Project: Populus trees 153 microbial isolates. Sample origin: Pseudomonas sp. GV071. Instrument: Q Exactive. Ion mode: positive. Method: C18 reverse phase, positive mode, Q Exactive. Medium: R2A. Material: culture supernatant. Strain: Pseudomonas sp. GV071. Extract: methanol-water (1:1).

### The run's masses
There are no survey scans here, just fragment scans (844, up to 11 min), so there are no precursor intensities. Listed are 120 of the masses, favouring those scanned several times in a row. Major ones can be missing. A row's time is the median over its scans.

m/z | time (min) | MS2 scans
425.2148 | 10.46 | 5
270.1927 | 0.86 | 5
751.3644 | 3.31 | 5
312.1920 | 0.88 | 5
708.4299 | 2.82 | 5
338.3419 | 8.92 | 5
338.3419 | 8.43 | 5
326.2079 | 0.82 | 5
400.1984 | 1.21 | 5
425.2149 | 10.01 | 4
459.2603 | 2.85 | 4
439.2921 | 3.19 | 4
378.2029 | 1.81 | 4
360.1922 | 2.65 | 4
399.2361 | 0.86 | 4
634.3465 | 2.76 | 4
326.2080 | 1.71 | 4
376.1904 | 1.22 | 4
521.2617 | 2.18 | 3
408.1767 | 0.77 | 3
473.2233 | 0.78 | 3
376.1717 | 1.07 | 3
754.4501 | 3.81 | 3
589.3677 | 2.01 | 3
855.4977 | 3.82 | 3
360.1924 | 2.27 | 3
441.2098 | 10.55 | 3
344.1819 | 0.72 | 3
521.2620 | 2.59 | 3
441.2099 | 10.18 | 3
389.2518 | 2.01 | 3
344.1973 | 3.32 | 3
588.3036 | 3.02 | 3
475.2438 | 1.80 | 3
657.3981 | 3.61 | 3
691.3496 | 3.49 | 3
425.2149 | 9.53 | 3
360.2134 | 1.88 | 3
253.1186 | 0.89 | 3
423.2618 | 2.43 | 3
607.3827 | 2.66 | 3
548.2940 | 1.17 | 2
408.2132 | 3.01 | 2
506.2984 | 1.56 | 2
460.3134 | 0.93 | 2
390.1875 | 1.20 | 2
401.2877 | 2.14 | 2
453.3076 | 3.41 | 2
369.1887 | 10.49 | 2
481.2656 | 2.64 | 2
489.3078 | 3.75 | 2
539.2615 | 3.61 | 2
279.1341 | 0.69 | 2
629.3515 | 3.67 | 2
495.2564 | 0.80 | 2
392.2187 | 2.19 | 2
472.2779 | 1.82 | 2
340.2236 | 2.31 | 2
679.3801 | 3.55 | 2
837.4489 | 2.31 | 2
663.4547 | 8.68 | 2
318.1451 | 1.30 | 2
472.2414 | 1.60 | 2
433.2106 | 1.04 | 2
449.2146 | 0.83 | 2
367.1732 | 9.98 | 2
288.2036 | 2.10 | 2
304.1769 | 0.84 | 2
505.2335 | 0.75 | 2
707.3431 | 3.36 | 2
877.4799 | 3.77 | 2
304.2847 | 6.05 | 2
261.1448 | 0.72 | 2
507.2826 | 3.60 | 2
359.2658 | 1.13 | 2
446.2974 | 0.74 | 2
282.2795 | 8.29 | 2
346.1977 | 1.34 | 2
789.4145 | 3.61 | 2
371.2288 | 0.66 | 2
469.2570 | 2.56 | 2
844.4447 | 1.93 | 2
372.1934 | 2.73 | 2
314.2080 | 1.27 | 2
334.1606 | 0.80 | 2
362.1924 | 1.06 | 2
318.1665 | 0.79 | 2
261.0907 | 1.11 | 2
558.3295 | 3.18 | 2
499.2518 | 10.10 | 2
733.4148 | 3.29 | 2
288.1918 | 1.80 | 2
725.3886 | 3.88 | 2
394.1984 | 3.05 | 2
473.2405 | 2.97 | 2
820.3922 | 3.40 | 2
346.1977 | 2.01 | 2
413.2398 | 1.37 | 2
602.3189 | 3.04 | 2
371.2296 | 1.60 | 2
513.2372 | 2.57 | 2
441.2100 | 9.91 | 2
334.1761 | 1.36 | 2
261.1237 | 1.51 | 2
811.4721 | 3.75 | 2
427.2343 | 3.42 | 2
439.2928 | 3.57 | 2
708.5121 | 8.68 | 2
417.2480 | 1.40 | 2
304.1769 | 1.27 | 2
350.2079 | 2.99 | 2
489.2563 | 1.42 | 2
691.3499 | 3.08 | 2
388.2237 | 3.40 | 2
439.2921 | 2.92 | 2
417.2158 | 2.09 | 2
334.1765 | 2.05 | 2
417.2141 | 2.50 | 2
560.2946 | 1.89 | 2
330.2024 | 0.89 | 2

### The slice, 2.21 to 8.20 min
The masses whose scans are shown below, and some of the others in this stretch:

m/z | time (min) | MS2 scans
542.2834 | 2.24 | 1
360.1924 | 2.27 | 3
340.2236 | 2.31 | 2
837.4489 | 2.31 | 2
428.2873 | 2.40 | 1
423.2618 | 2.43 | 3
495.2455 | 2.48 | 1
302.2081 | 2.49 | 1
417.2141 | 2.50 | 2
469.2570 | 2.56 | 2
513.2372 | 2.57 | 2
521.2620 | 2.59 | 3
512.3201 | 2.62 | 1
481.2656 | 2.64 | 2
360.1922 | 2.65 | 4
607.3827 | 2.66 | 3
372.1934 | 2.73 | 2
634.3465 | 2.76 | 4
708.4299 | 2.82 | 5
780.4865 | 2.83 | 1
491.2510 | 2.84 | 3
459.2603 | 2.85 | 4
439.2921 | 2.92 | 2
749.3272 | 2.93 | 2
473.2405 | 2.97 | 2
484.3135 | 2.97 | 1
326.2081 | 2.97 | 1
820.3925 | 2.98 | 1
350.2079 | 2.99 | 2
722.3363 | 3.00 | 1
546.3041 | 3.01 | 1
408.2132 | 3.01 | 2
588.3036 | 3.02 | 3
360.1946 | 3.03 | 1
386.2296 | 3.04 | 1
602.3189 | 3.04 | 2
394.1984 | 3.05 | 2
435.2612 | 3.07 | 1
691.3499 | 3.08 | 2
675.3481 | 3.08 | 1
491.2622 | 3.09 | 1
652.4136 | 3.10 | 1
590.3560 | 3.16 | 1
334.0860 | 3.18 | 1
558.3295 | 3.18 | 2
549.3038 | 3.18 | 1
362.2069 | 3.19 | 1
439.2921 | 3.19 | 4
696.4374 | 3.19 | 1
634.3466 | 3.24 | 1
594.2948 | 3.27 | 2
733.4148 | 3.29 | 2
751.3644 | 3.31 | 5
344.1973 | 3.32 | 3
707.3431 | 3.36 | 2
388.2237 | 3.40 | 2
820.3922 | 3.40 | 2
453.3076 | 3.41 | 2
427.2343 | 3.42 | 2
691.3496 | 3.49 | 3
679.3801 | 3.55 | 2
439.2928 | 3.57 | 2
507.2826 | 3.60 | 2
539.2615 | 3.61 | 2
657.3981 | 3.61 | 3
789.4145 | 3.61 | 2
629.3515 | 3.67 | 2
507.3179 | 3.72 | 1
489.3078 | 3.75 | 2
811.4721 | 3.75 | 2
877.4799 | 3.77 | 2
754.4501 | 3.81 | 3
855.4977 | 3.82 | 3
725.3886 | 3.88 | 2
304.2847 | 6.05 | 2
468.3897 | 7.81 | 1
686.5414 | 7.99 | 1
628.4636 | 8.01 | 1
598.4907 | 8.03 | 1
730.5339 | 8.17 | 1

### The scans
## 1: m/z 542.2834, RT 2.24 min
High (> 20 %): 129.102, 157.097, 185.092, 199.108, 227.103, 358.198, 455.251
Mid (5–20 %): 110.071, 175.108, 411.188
Likely formula C24H39N5O9 ([M+H]+, ion C24H40N5O9+). (p = 0.95). Likely class: Polypeptides.
Peak formulas, by exact mass: 455.251 = C21H35N4O7+ loss of C3H5NO2 | 411.188 = C18H27N4O7+ loss of C6H13NO2 | 358.198 = C16H28N3O6+ loss of C8H12N2O3 | 227.103 = C10H15N2O4+ | 199.108 = C9H15N2O3+ | 185.092 = C8H13N2O3+ | 175.108 = C7H15N2O3+ | 157.097 = C7H13N2O2+ | 110.071 = C5H8N3+
Ranked candidates for C24H39N5O9 [M+H]+: CC(C)CC(NC(=O)C(CCC(=O)O)NC(=O)C1CCCN1C(=O)C1CCCN1C(=O)C(N)CO)C(=O)O (in silico) 0.12 | CCC(C)C(NC(=O)C(CCC(=O)O)NC(=O)C1CCCN1C(=O)C1CCCN1C(=O)C(N)CO)C(=O)O (in silico) 0.08 | other 0.80

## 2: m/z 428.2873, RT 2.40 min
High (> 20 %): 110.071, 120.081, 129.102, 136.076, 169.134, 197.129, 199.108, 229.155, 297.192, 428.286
Best ion formula, uncertain: C20H38N5O5+. (p = 0.81).
Peak formulas, by exact mass: 428.286 = C20H38N5O5+ (precursor) | 297.192 = C14H25N4O3+ loss of C6H13NO2 | 229.155 = C11H21N2O3+ loss of C9H17N3O2 | 199.108 = C9H15N2O3+ | 197.129 = C10H17N2O2+ | 169.134 = C9H17N2O+ | 136.076 = C8H10NO+ | 110.071 = C5H8N3+

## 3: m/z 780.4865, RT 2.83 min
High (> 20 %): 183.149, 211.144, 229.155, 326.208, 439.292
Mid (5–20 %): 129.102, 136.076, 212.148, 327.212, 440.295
Low-mass fragments fit 136.076 C8H10NO+. Formula: undetermined. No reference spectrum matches.

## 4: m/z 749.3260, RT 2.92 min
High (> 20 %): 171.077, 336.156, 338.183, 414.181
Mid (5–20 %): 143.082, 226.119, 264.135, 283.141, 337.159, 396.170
Low-mass fragments fit 171.077 C7H11N2O3+, 143.082 C6H11N2O2+. Formula: undetermined. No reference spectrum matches.

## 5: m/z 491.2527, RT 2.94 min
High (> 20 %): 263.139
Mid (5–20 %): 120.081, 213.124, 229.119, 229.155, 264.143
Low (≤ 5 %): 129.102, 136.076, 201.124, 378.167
[M+H]+ of C24H34N4O7; a weak lead is CCC(C)C(NC(=O)C(N)CC(=O)O)C(=O)N1CCCC1C(=O)NC(Cc1ccccc1)C(=O)O or something close to it. (p = 0.51).
Peak formulas, by exact mass: 378.167 = C18H24N3O6+ loss of C6H11NO | 263.139 = C14H19N2O3+ | 229.155 = C11H21N2O3+ | 229.119 = C10H17N2O4+ | 213.124 = C10H17N2O3+ | 201.124 = C9H17N2O3+

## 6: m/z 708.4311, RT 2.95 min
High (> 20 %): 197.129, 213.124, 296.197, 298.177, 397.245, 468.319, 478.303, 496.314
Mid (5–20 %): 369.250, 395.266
[M+H]+ of C34H57N7O9; probably CC(C)C(NC(=O)C(NC(=O)C1CCCN1C(=O)C(N)C(C)O)C(C)C)C(=O)NC(C(=O)N1CCCC1C(=O)N1CCCC1C(=O)O)C(C)C or a near isomer. (p = 0.80). Likely class: Polypeptides.
Peak formulas, by exact mass: 496.314 = C24H42N5O6+ | 397.245 = C19H33N4O5+ | 395.266 = C20H35N4O4+ | 298.177 = C14H24N3O4+ | 296.197 = C15H26N3O3+ | 213.124 = C10H17N2O3+ | 197.129 = C10H17N2O2+

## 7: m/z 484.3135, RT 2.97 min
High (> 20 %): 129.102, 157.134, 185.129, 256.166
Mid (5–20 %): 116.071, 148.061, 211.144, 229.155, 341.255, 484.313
Likely formula C23H41N5O6 ([M+H]+, ion C23H42N5O6+). (p = 0.98). Likely class: Polypeptides.
Peak formulas, by exact mass: 484.313 = C23H42N5O6+ (precursor) | 341.255 = C17H33N4O3+ loss of C6H9NO3 | 256.166 = C12H22N3O3+ | 229.155 = C11H21N2O3+ | 211.144 = C11H19N2O2+ | 185.129 = C9H17N2O2+ | 157.134 = C8H17N2O+ | 148.061 = C5H10NO4+ | 116.071 = C5H10NO2+

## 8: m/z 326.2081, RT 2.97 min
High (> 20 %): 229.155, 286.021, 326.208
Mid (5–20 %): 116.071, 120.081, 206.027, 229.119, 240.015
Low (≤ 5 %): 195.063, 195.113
Best ion formula, uncertain: C16H28N3O4+. A better scan would help confirm this. Some main peaks are unassigned, so the spectrum may be mixed.

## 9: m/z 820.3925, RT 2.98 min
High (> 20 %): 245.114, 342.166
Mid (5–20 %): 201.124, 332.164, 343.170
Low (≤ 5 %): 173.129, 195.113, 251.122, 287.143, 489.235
Best ion formula, uncertain: C38H58N7O11S+. (p = 0.72).
Peak formulas, by exact mass: 245.114 = C10H17N2O5+ | 201.124 = C9H17N2O3+ | 173.129 = C8H17N2O2+

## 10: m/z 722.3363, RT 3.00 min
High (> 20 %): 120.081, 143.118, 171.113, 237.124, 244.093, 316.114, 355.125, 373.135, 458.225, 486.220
Likely formula C32H47N7O12 ([M+H]+, ion C32H48N7O12+). (p = 0.89).
Peak formulas, by exact mass: 486.220 = C20H32N5O9+ | 355.125 = C14H19N4O7+ | 316.114 = C12H18N3O7+ | 244.093 = C9H14N3O5+ | 237.124 = C12H17N2O3+ | 171.113 = C8H15N2O2+ | 143.118 = C7H15N2O+

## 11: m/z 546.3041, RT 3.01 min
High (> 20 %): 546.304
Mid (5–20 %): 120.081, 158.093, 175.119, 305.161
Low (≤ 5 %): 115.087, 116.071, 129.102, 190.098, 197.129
Ranked ion formulas (unconfirmed): C23H41FN7O7+, score 0.66. Top candidate: [M+H]+ of C23H40FN7O7. If C23H41FN7O7+: fragments: 197.129 C10H17N2O2+, 175.119 C6H15N4O2+, 158.093 C6H12N3O2+, 116.071 C5H10NO2+, 115.087 C5H11N2O+. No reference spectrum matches.

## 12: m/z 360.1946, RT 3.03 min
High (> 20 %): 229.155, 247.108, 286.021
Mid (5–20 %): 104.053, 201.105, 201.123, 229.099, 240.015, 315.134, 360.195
Likely formula C16H29N3O4S ([M+H]+, ion C16H30N3O4S+). A better scan would help confirm this. (p = 0.88).
Peak formulas, by exact mass: 360.195 = C16H30N3O4S+ (precursor) | 229.155 = C11H21N2O3+ loss of C5H9NOS | 201.123 = C9H17N2O3+ loss of C7H13NOS | 201.105 = C9H17N2OS+ loss of C7H13NO3 | 104.053 = C4H10NS+

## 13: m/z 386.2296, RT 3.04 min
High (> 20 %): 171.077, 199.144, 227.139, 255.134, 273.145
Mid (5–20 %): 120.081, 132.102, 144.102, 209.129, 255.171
Likely formula C18H31N3O6 ([M+H]+, ion C18H32N3O6+). (p = 0.76).
Peak formulas, by exact mass: 273.145 = C12H21N2O5+ loss of C6H11NO | 255.171 = C13H23N2O3+ loss of C5H9NO3 | 255.134 = C12H19N2O4+ loss of C6H13NO2 | 227.139 = C11H19N2O3+ loss of C7H13NO3 | 209.129 = C11H17N2O2+ loss of C7H15NO4 | 199.144 = C10H19N2O2+ loss of C8H13NO4 | 171.077 = C7H11N2O3+ | 144.102 = C7H14NO2+ | 132.102 = C6H14NO2+

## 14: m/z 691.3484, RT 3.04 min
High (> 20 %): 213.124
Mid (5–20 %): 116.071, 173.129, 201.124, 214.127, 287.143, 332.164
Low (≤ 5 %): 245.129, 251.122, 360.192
Best ion formula, uncertain: C33H51N6O8S+. (p = 0.89). Likely class: Polypeptides.
Peak formulas, by exact mass: 251.122 = C13H19N2OS+ | 245.129 = C14H17N2O2+ | 213.124 = C10H17N2O3+ | 201.124 = C9H17N2O3+ | 173.129 = C8H17N2O2+ | 116.071 = C5H10NO2+

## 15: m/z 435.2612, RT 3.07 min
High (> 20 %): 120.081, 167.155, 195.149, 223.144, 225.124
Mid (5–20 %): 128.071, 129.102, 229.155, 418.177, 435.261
Likely formula C22H34N4O5 ([M+H]+, ion C22H35N4O5+). (p = 0.79).
Peak formulas, by exact mass: 435.261 = C22H35N4O5+ (precursor) | 229.155 = C11H21N2O3+ | 225.124 = C11H17N2O3+ | 223.144 = C12H19N2O2+ | 195.149 = C11H19N2O+ | 167.155 = C10H19N2+ | 128.071 = C6H10NO2+

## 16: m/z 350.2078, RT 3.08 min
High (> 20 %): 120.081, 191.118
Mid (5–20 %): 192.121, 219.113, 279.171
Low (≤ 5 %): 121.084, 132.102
[M+H]+ of C18H27N3O4; a weak lead is Ala-Phe-Leu, CC(C)CC(NC(=O)C(Cc1ccccc1)NC(=O)C(C)N)C(=O)O or something close to it. (p = 0.51).
Peak formulas, by exact mass: 279.171 = C15H23N2O3+ loss of C3H5NO | 219.113 = C12H15N2O2+ loss of C6H13NO2 | 191.118 = C11H15N2O+ loss of C7H13NO3 | 132.102 = C6H14NO2+
Ranked candidates for C18H27N3O4 [M+H]+: Ala-Phe-Leu, CC(C)CC(NC(=O)C(Cc1ccccc1)NC(=O)C(C)N)C(=O)O 0.11 | Ala-Phe-Ile, CCC(C)C(NC(=O)C(Cc1ccccc1)NC(=O)C(C)N)C(=O)O 0.06 | other 0.83

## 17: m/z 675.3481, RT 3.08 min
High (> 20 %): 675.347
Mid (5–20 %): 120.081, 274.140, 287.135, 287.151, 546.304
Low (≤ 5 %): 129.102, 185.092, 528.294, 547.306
Precursor loses C5H7NO3 to 546.304. Formula: undetermined. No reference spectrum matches.

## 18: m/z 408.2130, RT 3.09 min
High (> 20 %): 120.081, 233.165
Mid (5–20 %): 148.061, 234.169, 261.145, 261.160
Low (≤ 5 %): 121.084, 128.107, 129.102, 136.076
Appears at about the same time as scan 13, and the two masses fit one molecule, C18H31N3O6, as [M+H]+ there and [M+Na]+ here. Going by this scan only: [M+H]+ of C20H29N3O6; a weak lead is Phe-Leu-Glu, CC(C)CC(NC(=O)C(N)Cc1ccccc1)C(=O)NC(CCC(=O)O)C(=O)O or something close to it. (p = 0.53). Likely class: Polypeptides.
Peak formulas, by exact mass: 261.160 = C15H21N2O2+ loss of C5H9NO4 | 261.145 = C11H21N2O5+ loss of C9H9NO | 233.165 = C14H21N2O+ loss of C6H9NO5 | 148.061 = C5H10NO4+
Ranked candidates for C20H29N3O6 [M+H]+: Phe-Leu-Glu, CC(C)CC(NC(=O)C(N)Cc1ccccc1)C(=O)NC(CCC(=O)O)C(=O)O 0.15 | Phe-Ile-Glu, CCC(C)C(NC(=O)C(N)Cc1ccccc1)C(=O)NC(CCC(=O)O)C(=O)O 0.11 | Ile-Phe-Glu, CCC(C)C(N)C(=O)NC(Cc1ccccc1)C(=O)NC(CCC(=O)O)C(=O)O 0.03 | other 0.71

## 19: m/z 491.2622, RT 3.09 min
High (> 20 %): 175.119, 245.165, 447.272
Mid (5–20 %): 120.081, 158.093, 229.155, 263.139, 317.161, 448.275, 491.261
Likely formula C23H34N6O6 ([M+H]+, ion C23H35N6O6+). (p = 0.90).
Peak formulas, by exact mass: 491.261 = C23H35N6O6+ (precursor) | 447.272 = C22H35N6O4+ loss of CO2 | 317.161 = C16H21N4O3+ loss of C7H14N2O3 | 263.139 = C14H19N2O3+ | 245.165 = C15H21N2O+ | 229.155 = C11H21N2O3+ | 175.119 = C6H15N4O2+ | 158.093 = C6H12N3O2+

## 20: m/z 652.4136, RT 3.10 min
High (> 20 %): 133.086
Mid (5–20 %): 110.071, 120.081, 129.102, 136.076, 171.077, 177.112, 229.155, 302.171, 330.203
[M+NH4]+ of C28H58O15; probably HO-PEG14-OH, OCCOCCOCCOCCOCCOCCOCCOCCOCCOCCOCCOCCOCCOCCO or a near isomer. (p = 0.75). Likely class: Organooxygen compounds.
Peak formulas, by exact mass: 177.112 = C8H17O4+ | 133.086 = C6H13O3+
Ranked candidates for C28H58O15 [M+NH4]+: HO-PEG14-OH, OCCOCCOCCOCCOCCOCCOCCOCCOCCOCCOCCOCCOCCOCCO 0.34 | other 0.66

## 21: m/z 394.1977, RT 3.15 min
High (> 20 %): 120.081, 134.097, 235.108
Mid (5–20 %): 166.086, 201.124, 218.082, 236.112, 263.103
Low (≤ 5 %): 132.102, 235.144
Likely formula C19H27N3O6 ([M+H]+, ion C19H28N3O6+). (p = 0.99).
Peak formulas, by exact mass: 263.103 = C13H15N2O4+ loss of C6H13NO2 | 235.108 = C12H15N2O3+ loss of C7H13NO3 | 218.082 = C12H12NO3+ loss of C7H16N2O3 | 201.124 = C9H17N2O3+ loss of C10H11NO3 | 166.086 = C9H12NO2+ | 134.097 = C9H12N+ | 132.102 = C6H14NO2+
Ranked candidates for C19H27N3O6 [M+H]+: Asp-Phe-Leu, CC(C)CC(NC(=O)C(Cc1ccccc1)NC(=O)C(N)CC(=O)O)C(=O)O 0.11 | Asp-Phe-Ile, CCC(C)C(NC(=O)C(Cc1ccccc1)NC(=O)C(N)CC(=O)O)C(=O)O 0.08 | other 0.81

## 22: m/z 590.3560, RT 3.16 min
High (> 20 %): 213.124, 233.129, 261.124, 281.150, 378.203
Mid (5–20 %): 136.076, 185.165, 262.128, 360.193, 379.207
Likely formula C30H47N5O7 ([M+H]+, ion C30H48N5O7+). (p = 0.90). Likely class: Polypeptides.
Peak formulas, by exact mass: 378.203 = C19H28N3O5+ | 360.193 = C19H26N3O4+ | 281.150 = C14H21N2O4+ | 261.124 = C14H17N2O3+ | 233.129 = C13H17N2O2+ | 213.124 = C10H17N2O3+ | 185.165 = C10H21N2O+ | 136.076 = C8H10NO+

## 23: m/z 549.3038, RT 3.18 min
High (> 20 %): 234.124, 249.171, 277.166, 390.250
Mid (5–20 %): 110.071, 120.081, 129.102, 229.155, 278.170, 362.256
Best ion formula, uncertain: C26H41N6O7+. A better scan would help confirm this. (p = 0.70).
Peak formulas, by exact mass: 362.256 = C19H32N5O2+ loss of C7H9NO5 | 277.166 = C14H21N4O2+ | 249.171 = C13H21N4O+ | 234.124 = C12H16N3O2+ | 229.155 = C11H21N2O3+ | 110.071 = C5H8N3+

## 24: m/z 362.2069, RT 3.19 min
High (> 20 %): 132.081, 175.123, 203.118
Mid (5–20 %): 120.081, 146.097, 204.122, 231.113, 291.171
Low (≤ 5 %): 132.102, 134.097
Likely formula C19H27N3O4 ([M+H]+, ion C19H28N3O4+). (p = 0.88).
Peak formulas, by exact mass: 291.171 = C16H23N2O3+ loss of C3H5NO | 231.113 = C13H15N2O2+ loss of C6H13NO2 | 203.118 = C12H15N2O+ loss of C7H13NO3 | 175.123 = C11H15N2+ loss of C8H13NO4 | 146.097 = C10H12N+ | 132.081 = C9H10N+

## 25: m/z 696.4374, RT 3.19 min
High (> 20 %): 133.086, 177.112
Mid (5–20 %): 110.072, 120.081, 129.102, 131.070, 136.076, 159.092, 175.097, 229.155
Tentatively HO-PEG15-OH, OCCOCCOCCOCCOCCOCCOCCOCCOCCOCCOCCOCCOCCOCCOCCO (C30H62O16, [M+NH4]+). (p = 0.54).
Peak formulas, by exact mass: 177.112 = C8H17O4+ | 175.097 = C8H15O4+ | 133.086 = C6H13O3+ | 131.070 = C6H11O3+
Ranked candidates for C30H62O16 [M+NH4]+: HO-PEG15-OH, OCCOCCOCCOCCOCCOCCOCCOCCOCCOCCOCCOCCOCCOCCOCCO 0.54 | other 0.46

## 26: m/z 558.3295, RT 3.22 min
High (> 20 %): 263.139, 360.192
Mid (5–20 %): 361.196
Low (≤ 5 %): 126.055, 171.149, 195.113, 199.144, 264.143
[M+H]+ of C29H43N5O6; probably CC(C)C(N)C(=O)NC(C(=O)N1CCCC1C(=O)N1CCCC1C(=O)NC(Cc1ccccc1)C(=O)O)C(C)C or a near isomer. (p = 0.78). Likely class: Polypeptides.
Peak formulas, by exact mass: 360.192 = C19H26N3O4+ loss of C10H18N2O2 | 263.139 = C14H19N2O3+ | 195.113 = C10H15N2O2+

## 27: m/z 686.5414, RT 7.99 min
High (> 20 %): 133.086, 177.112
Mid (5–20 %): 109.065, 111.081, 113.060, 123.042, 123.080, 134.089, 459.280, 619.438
Likely formula C35H72O11 ([M+NH4]+, ion C35H76NO11+). (p = 0.74).
Peak formulas, by exact mass: 459.280 = C20H43O11+ | 177.112 = C8H17O4+ | 133.086 = C6H13O3+ | 123.080 = C8H11O+ | 113.060 = C6H9O2+ | 111.081 = C7H11O+ | 109.065 = C7H9O+
Ranked candidates for C35H72O11 [M+NH4]+: CCCCCCCCCCCCCCCOCCOCCOCCOCCOCCOCCOCCOCCOCCOCCO 0.17 | other 0.83

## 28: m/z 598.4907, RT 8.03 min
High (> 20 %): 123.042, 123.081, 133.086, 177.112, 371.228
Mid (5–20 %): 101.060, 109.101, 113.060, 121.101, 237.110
Best ion formula, uncertain: C31H68NO9+. (p = 0.59).
Peak formulas, by exact mass: 371.228 = C16H35O9+ | 123.081 = C8H11O+ | 121.101 = C9H13+ | 113.060 = C6H9O2+ | 109.101 = C8H13+ | 101.060 = C5H9O2+
Ranked candidates for C31H64O9 [M+NH4]+: CCCCCCCCCCCCCCCOCCOCCOCCOCCOCCOCCOCCOCCO 0.35 | other 0.65

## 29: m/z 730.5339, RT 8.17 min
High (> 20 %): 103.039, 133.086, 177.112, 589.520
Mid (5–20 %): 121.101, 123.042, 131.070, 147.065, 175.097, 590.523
Likely formula C36H72O13 ([M+NH4]+, ion C36H76NO13+). A better scan would help confirm this. (p = 0.84).
Peak formulas, by exact mass: 177.112 = C8H17O4+ | 175.097 = C8H15O4+ | 147.065 = C6H11O4+ | 133.086 = C6H13O3+ | 131.070 = C6H11O3+ | 121.101 = C9H13+ | 103.039 = C4H7O3+
Ranked candidates for C36H72O13 [M+NH4]+: CCCCCCCCCCCCCCOCCOCCOCCOCCOCCOCCOCCOCCOCCOCCOCC(=O)O 0.28 | CCCCCCCCCCOCCOCCOCCOCCOCCOCCOCCOCCOCCOCCOCC(=O)OC(C)(C)C 0.13 | other 0.59

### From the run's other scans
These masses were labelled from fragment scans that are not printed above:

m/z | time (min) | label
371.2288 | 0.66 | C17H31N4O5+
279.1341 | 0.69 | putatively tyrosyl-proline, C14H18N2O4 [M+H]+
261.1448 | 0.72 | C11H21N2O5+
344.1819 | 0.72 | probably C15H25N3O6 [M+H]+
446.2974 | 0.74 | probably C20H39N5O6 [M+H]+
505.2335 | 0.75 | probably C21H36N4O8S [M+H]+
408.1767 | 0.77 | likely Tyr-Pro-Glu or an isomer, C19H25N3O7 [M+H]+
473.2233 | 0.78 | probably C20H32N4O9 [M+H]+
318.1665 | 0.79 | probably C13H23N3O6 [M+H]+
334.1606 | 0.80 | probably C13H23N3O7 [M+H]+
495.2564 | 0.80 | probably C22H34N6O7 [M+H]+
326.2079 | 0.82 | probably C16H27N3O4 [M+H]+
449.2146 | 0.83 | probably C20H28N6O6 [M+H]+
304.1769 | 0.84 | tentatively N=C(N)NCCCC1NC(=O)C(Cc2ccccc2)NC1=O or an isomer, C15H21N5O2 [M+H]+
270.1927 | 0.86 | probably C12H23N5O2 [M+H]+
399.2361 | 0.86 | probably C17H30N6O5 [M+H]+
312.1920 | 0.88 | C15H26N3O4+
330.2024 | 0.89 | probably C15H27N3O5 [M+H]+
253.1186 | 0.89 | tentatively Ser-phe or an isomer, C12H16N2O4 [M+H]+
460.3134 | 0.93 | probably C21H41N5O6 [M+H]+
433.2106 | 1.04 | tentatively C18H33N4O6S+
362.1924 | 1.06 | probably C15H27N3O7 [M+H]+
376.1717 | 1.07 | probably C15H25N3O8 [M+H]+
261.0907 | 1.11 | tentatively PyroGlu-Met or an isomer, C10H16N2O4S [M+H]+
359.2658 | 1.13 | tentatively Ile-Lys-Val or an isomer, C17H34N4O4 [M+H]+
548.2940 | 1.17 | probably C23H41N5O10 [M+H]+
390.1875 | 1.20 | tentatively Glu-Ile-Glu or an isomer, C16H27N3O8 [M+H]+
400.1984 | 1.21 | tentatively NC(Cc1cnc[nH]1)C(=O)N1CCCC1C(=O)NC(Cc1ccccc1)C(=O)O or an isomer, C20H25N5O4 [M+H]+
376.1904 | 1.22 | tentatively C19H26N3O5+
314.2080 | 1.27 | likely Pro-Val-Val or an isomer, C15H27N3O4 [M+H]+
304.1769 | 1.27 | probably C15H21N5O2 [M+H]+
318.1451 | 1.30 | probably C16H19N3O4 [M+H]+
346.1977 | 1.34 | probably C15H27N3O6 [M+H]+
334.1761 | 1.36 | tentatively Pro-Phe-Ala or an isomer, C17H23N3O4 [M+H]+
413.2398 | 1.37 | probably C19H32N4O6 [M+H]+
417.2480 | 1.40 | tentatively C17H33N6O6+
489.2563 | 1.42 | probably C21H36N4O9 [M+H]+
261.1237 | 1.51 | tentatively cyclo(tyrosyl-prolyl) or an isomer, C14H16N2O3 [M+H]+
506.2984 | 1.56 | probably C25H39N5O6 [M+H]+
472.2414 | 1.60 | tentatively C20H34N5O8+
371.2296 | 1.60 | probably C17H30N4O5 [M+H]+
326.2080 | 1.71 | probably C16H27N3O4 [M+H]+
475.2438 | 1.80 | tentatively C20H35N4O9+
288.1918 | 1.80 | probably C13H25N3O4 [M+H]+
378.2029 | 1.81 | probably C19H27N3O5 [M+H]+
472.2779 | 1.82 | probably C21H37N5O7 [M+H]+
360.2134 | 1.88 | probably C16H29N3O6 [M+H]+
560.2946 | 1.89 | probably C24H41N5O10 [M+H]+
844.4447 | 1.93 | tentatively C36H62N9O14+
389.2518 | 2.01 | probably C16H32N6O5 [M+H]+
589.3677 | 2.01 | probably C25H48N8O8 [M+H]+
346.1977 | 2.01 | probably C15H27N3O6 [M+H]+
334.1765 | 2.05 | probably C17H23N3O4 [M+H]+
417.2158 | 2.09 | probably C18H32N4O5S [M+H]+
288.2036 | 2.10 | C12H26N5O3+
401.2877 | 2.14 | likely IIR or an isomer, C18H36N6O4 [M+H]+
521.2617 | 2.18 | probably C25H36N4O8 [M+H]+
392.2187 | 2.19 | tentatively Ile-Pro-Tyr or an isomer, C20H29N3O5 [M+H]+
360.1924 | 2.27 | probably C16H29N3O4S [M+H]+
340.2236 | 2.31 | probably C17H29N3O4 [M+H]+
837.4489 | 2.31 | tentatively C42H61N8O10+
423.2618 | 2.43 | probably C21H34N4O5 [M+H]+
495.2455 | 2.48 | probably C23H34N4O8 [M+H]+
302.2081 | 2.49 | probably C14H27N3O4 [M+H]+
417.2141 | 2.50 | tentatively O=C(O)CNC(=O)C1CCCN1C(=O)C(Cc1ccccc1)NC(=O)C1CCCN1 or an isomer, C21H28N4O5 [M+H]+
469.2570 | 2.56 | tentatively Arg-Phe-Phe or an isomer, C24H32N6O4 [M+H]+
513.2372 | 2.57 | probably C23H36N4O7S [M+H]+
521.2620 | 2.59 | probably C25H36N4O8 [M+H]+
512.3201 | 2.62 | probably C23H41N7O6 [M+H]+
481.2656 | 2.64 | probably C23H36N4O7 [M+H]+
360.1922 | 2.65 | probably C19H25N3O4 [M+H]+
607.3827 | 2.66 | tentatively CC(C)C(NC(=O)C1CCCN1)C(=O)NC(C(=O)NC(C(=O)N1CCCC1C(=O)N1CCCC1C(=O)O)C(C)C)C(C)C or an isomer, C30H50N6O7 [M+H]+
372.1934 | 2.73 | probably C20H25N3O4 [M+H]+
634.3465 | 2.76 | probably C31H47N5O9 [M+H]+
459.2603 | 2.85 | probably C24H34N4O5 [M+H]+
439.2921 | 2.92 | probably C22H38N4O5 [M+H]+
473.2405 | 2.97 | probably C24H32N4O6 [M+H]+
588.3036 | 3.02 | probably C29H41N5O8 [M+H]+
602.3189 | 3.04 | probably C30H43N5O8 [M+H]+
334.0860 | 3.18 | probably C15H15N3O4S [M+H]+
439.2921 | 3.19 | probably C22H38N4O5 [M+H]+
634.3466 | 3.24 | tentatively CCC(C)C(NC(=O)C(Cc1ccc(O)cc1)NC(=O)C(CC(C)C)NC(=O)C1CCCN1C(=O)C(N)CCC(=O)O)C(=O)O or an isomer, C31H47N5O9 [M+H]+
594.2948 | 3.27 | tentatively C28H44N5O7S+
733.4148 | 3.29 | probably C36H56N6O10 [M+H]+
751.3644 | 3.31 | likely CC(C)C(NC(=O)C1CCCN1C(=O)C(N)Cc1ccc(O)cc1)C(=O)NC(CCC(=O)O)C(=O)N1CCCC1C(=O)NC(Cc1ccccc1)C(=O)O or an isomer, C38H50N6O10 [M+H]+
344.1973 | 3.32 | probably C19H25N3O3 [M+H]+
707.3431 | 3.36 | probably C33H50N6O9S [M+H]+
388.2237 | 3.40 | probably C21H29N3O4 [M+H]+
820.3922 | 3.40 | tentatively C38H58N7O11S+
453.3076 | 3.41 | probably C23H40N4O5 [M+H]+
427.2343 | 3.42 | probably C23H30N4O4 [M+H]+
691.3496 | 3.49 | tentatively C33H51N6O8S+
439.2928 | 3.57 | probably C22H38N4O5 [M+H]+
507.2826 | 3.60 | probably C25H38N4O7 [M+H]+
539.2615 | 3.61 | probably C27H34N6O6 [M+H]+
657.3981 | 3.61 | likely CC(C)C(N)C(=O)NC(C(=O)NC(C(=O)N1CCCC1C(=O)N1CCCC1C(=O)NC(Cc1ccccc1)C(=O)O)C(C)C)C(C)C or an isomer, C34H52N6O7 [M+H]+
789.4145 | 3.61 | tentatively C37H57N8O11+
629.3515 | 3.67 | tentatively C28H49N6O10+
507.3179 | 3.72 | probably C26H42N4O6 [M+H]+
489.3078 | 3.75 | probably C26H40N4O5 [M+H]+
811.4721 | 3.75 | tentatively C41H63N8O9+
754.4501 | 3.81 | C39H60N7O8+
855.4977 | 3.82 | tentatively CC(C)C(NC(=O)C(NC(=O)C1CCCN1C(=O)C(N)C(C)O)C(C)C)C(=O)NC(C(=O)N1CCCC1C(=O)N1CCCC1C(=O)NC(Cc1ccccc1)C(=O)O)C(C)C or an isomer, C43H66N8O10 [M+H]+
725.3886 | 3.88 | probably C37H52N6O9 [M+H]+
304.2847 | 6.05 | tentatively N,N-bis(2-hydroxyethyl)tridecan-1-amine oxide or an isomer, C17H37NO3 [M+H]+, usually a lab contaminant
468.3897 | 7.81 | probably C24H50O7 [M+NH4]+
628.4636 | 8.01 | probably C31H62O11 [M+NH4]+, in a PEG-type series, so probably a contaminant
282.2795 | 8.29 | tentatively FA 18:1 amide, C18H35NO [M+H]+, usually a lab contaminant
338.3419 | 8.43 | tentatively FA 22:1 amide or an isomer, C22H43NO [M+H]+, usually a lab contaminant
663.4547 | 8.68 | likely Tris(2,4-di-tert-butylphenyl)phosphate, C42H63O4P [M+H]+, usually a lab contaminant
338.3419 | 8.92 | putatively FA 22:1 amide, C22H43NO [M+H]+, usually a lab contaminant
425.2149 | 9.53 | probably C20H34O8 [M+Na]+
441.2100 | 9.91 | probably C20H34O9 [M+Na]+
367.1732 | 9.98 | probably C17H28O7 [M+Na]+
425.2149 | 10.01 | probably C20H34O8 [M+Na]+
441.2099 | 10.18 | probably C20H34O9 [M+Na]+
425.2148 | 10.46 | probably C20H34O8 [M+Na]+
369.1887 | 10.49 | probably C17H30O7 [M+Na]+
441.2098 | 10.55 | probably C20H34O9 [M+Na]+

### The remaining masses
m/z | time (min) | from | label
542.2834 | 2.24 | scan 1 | probably C24H39N5O9 [M+H]+
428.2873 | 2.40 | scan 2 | tentatively C20H38N5O5+
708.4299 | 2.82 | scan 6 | likely CC(C)C(NC(=O)C(NC(=O)C1CCCN1C(=O)C(N)C(C)O)C(C)C)C(=O)NC(C(=O)N1CCCC1C(=O)N1CCCC1C(=O)O)C(C)C or an isomer, C34H57N7O9 [M+H]+
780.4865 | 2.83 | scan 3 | not assigned
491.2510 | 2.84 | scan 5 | tentatively CCC(C)C(NC(=O)C(N)CC(=O)O)C(=O)N1CCCC1C(=O)NC(Cc1ccccc1)C(=O)O or an isomer, C24H34N4O7 [M+H]+
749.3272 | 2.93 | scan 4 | not assigned
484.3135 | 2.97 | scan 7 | probably C23H41N5O6 [M+H]+
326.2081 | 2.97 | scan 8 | tentatively C16H28N3O4+ (the spectrum may be mixed)
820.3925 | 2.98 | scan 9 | tentatively C38H58N7O11S+
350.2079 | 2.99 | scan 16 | tentatively Ala-Phe-Leu or an isomer, C18H27N3O4 [M+H]+
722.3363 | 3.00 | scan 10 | probably C32H47N7O12 [M+H]+
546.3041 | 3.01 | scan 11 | not assigned
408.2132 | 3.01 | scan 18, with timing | tentatively Phe-Leu-Glu or an isomer, C20H29N3O6 [M+H]+, though it may just be [M+Na]+ of the molecule that gives 386.2296 (C18H31N3O6)
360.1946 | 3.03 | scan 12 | probably C16H29N3O4S [M+H]+
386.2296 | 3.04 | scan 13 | probably C18H31N3O6 [M+H]+
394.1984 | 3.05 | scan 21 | probably C19H27N3O6 [M+H]+
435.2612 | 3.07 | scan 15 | probably C22H34N4O5 [M+H]+
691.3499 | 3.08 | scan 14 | tentatively C33H51N6O8S+
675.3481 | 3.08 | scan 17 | not assigned
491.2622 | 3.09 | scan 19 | probably C23H34N6O6 [M+H]+
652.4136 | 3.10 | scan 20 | likely HO-PEG14-OH or an isomer, C28H58O15 [M+NH4]+, usually a lab contaminant
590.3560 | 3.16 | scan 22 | probably C30H47N5O7 [M+H]+
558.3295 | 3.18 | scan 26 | likely CC(C)C(N)C(=O)NC(C(=O)N1CCCC1C(=O)N1CCCC1C(=O)NC(Cc1ccccc1)C(=O)O)C(C)C or an isomer, C29H43N5O6 [M+H]+
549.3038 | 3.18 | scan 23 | tentatively C26H41N6O7+
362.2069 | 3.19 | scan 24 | probably C19H27N3O4 [M+H]+
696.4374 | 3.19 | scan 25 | tentatively HO-PEG15-OH, C30H62O16 [M+NH4]+, usually a lab contaminant
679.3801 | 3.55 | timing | probably [M+Na]+ of the molecule that gives 657.3981 (C34H52N6O7)
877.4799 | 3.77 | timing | probably [M+Na]+ of the molecule that gives 855.4977 (C43H66N8O10)
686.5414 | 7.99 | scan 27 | probably C35H72O11 [M+NH4]+
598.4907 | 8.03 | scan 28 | tentatively C31H68NO9+
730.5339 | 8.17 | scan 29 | probably C36H72O13 [M+NH4]+
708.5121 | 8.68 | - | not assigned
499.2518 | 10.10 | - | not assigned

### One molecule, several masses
- At 3.61 min, 2 masses probably come from one molecule, likely CC(C)C(N)C(=O)NC(C(=O)NC(C(=O)N1CCCC1C(=O)N1CCCC1C(=O)NC(Cc1ccccc1)C(=O)O)C(C)C)C(C)C or an isomer (C34H52N6O7): 657.3981 [M+H]+ and 679.3801 [M+Na]+.
- At 3.82 min, 2 masses probably come from one molecule, tentatively CC(C)C(NC(=O)C(NC(=O)C1CCCN1C(=O)C(N)C(C)O)C(C)C)C(=O)NC(C(=O)N1CCCC1C(=O)N1CCCC1C(=O)NC(Cc1ccccc1)C(=O)O)C(C)C or an isomer (C43H66N8O10): 855.4977 [M+H]+ and 877.4799 [M+Na]+.